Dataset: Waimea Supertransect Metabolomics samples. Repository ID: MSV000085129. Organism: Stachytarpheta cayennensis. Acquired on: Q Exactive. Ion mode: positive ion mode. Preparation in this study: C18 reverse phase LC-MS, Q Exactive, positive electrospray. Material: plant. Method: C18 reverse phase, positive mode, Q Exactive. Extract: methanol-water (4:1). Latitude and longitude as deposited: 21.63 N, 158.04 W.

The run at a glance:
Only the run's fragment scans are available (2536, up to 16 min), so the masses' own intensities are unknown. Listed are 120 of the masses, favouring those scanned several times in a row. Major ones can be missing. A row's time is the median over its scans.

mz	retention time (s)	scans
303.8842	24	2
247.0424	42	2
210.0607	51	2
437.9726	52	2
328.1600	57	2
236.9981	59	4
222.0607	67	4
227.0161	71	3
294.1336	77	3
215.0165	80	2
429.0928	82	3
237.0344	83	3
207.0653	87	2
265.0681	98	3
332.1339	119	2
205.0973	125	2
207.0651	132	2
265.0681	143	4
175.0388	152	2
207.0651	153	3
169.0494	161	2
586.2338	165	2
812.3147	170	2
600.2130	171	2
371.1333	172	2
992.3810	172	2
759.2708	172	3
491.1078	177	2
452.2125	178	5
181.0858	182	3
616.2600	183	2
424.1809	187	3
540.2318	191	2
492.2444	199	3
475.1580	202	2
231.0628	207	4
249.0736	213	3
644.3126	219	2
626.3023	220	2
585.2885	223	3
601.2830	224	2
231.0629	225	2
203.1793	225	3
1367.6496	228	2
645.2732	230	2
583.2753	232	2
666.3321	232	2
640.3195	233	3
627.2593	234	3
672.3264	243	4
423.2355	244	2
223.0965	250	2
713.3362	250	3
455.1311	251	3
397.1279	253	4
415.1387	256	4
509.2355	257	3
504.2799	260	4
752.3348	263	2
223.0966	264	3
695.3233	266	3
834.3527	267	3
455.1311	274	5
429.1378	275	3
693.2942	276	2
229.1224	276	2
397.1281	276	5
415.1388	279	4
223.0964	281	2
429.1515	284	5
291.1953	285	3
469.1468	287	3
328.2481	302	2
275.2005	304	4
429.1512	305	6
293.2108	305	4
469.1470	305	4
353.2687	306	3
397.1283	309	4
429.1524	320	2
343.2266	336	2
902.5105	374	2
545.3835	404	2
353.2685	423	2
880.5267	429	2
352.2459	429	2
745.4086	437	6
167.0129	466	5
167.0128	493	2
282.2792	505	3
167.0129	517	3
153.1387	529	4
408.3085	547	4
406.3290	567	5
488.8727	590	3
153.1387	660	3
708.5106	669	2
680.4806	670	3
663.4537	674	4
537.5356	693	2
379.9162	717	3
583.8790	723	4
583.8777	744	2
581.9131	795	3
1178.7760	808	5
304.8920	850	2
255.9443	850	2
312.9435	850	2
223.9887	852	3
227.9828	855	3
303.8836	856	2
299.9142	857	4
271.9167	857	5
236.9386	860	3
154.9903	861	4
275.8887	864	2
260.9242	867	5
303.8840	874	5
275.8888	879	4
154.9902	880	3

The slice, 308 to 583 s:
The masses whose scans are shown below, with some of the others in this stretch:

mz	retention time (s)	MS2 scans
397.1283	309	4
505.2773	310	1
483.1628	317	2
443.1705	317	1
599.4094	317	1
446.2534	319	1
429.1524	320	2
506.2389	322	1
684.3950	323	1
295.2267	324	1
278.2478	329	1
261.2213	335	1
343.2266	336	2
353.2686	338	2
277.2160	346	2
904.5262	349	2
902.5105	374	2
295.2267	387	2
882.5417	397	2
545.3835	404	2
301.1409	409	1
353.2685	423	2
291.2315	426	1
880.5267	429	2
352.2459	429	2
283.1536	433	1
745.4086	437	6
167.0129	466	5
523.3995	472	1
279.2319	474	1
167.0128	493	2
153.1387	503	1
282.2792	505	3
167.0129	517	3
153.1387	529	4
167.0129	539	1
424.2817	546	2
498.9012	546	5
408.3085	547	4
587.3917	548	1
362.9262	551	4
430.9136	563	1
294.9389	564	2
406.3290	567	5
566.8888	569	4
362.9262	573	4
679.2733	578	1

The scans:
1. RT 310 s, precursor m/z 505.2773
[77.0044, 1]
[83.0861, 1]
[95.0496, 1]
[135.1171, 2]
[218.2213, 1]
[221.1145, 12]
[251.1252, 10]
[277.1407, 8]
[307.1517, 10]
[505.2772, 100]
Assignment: Ion C26H42NaO8+, likely [M+Na]+ of C26H42O8; structure open. Estimated probability 0.86.
Fragment ions:
  505.2772 C26H42NaO8+ (precursor)
  307.1517 C15H24NaO5+
  277.1407 C14H22NaO4+
  251.1252 C12H20NaO4+
  221.1145 C11H18NaO3+
  135.1171 C10H15+
  95.0496 C6H7O+
  83.0861 C6H11+

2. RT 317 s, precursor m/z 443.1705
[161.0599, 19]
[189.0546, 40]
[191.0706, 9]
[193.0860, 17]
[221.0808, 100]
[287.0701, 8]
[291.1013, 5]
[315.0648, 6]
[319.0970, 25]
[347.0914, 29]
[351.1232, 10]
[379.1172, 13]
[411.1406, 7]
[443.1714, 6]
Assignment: Best ion formula, uncertain: C24H27O8+. Estimated probability 0.66.
Fragment ions:
  443.1714 C24H27O8+ (precursor)
  351.1232 C21H19O5+ (loss of C3H8O3)
  347.0914 C21H15O5+
  291.1013 C19H15O3+
  221.0808 C12H13O4+
  193.0860 C11H13O3+
  191.0706 C11H11O3+
  189.0546 C11H9O3+
  161.0599 C10H9O2+

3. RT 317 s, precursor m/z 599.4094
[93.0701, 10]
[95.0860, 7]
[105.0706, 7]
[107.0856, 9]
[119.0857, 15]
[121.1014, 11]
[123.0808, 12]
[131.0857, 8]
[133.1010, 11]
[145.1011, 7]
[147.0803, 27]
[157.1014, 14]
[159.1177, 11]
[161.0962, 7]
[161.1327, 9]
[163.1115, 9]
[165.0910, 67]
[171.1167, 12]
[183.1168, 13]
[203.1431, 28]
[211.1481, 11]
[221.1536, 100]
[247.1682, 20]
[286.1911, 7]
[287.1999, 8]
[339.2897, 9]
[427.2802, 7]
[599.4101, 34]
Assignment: Best ion formula, uncertain: C40H55O4+. Estimated probability 0.81.
Fragment ions:
  599.4101 C40H55O4+ (precursor)
  339.2897 C21H39O3+
  221.1536 C14H21O2+
  211.1481 C16H19+
  203.1431 C14H19O+
  183.1168 C14H15+
  171.1167 C13H15+
  165.0910 C10H13O2+
  163.1115 C11H15O+
  161.1327 C12H17+
  161.0962 C11H13O+
  159.1177 C12H15+
  157.1014 C12H13+
  147.0803 C10H11O+
  145.1011 C11H13+
  133.1010 C10H13+
  131.0857 C10H11+
  123.0808 C8H11O+
  121.1014 C9H13+
  119.0857 C9H11+
  107.0856 C8H11+
  105.0706 C8H9+
  95.0860 C7H11+
  93.0701 C7H9+

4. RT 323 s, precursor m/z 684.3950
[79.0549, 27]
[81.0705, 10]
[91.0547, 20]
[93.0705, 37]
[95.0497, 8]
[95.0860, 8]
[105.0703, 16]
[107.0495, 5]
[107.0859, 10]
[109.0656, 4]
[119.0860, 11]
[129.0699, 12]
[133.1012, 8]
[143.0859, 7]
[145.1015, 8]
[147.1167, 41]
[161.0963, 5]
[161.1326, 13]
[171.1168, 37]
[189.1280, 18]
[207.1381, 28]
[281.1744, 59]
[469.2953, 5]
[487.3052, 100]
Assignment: Ion C35H58NO12+, likely [M+NH4]+ of C35H54O12; structure open. Estimated probability 0.75.
Fragment ions:
  487.3052 C29H43O6+
  281.1744 C16H25O4+
  207.1381 C13H19O2+
  189.1280 C13H17O+
  171.1168 C13H15+
  161.1326 C12H17+
  161.0963 C11H13O+
  147.1167 C11H15+
  145.1015 C11H13+
  143.0859 C11H11+
  133.1012 C10H13+
  129.0699 C10H9+
  119.0860 C9H11+
  109.0656 C7H9O+
  107.0859 C8H11+
  107.0495 C7H7O+
  105.0703 C8H9+
  95.0860 C7H11+
  95.0497 C6H7O+
  93.0705 C7H9+
  91.0547 C7H7+
  81.0705 C6H9+
  79.0549 C6H7+

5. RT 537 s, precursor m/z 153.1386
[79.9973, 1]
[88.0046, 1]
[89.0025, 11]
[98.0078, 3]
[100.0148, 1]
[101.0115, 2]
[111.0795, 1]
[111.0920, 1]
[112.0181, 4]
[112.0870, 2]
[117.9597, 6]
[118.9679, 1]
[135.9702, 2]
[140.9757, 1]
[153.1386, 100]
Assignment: Fragments with one fitting formula: 111.0920 C6H11N2+.

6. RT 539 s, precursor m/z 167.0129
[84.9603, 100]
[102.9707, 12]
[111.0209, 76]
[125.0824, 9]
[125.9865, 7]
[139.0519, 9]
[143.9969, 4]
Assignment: Probably not a sample metabolite as such: calcium adduct ion, CaC5H7N2O2+. Estimated probability 0.57.

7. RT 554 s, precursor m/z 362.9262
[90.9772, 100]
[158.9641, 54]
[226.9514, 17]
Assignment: Reads as salt cluster ion. Estimated probability 0.94.

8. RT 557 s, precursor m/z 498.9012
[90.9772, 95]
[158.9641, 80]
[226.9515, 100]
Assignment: Reads as salt cluster ion. Estimated probability 0.96.

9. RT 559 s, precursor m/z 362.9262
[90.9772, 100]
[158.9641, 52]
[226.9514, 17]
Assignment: Reads as salt cluster ion. Estimated probability 0.94.

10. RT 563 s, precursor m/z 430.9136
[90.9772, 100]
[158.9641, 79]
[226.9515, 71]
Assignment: Reads as salt cluster ion. Estimated probability 0.84.

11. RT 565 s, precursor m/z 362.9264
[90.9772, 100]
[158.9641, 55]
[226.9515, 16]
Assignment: Reads as salt cluster ion. Estimated probability 0.94.

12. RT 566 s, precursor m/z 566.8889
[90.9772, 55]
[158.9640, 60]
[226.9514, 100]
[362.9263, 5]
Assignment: Reads as salt cluster ion. Estimated probability 0.80.

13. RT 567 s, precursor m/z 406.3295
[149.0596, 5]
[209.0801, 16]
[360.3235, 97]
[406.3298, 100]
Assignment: Best ion formula, uncertain: C23H45NNaO3+. This scan alone may not settle the call. Estimated probability 0.83.
Fragment ions:
  406.3298 C23H45NNaO3+ (precursor)
  360.3235 C22H43NNaO+ (loss of CH2O2)
Chance of each structure for C23H45NO3 [M+Na]+:
  Serinolamide A, CCCCCCCCCCCCCC=CCCC(=O)N(C)C(CO)COC (0.15)
  11-(dodecanoylamino)undecanoic acid, CCCCCCCCCCCC(=O)NCCCCCCCCCCC(=O)O (0.03)
  not listed (0.82)

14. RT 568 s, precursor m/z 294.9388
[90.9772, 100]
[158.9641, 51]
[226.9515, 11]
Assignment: Reads as salt cluster ion. Estimated probability 0.80.

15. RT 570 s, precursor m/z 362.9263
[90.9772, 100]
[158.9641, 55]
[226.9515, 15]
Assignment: Reads as salt cluster ion. Estimated probability 0.94.

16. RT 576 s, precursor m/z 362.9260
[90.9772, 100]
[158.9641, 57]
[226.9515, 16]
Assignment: Reads as salt cluster ion. Estimated probability 0.94.

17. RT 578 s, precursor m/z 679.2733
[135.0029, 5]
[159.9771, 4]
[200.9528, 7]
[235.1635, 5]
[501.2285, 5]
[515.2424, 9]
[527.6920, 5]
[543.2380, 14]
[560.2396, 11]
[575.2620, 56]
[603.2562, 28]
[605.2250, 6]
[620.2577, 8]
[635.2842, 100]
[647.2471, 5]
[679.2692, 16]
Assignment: Best ion formula, uncertain: C36H40N4NaO8+. Estimated probability 0.50.
Fragment ions:
  679.2692 C36H40N4NaO8+ (precursor)
  647.2471 C35H36N4NaO7+ (loss of CH4O)
  635.2842 C35H40N4NaO6+ (loss of CO2)
Chance of each structure for C36H40N4O8 [M+Na]+:
  Cc1c2[nH]c(c1CCC(=O)O)C=c1[nH]c(c(CCC(=O)O)c1C)=Cc1[nH]c(c(CCC(=O)O)c1C)C=c1[nH]c(c(CCC(=O)O)c1C)=C2 (0.08)
  CCc1c(C)c2cc3[nH]c(cc4nc(c(CC(=O)OC)c5nc(cc1[nH]2)C(C)=C5C(=O)OC)C(CCC(=O)OC)C4C)c(C)c3C(=O)O (0.04)
  not listed (0.88)

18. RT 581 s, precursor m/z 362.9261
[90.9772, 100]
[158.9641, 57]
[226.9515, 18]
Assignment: Reads as salt cluster ion. Estimated probability 0.80.

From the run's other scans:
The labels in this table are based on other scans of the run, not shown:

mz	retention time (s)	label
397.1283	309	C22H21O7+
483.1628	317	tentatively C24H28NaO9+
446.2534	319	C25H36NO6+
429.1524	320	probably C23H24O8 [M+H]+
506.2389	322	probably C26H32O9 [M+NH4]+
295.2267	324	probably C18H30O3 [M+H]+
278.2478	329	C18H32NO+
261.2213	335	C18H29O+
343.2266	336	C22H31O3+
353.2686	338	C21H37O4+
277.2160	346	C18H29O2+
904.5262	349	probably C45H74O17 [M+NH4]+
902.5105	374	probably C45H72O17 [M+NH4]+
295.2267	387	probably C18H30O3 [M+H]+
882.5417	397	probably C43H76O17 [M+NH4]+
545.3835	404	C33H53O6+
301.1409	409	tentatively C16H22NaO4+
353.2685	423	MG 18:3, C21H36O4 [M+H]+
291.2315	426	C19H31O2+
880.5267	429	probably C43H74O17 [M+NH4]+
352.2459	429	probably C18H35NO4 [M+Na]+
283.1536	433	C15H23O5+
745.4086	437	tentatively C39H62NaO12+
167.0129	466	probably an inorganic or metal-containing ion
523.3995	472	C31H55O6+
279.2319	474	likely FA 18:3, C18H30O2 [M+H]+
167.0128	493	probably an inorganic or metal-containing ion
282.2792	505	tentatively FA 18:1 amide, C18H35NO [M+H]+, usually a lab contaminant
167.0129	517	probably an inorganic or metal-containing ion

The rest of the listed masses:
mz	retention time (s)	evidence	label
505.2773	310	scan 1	probably C26H42O8 [M+Na]+
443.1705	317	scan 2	tentatively C24H27O8+
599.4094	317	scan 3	tentatively C40H55O4+
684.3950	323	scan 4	probably C35H54O12 [M+NH4]+
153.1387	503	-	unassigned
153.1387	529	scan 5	unassigned
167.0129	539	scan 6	probably a calcium adduct ion
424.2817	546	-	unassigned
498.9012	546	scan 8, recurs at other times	probably a salt cluster ion (perhaps background, or a peak's tail)
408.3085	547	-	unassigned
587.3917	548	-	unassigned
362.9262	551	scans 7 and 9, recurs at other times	probably a salt cluster ion (perhaps background, or a peak's tail)
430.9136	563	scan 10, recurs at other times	probably a salt cluster ion (perhaps background, or a peak's tail)
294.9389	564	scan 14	probably a salt cluster ion
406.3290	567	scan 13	tentatively C23H45NNaO3+
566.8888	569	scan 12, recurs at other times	probably a salt cluster ion (perhaps background, or a peak's tail)
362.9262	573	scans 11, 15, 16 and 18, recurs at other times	probably a salt cluster ion (perhaps background, or a peak's tail)
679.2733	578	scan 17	tentatively C36H40N4NaO8+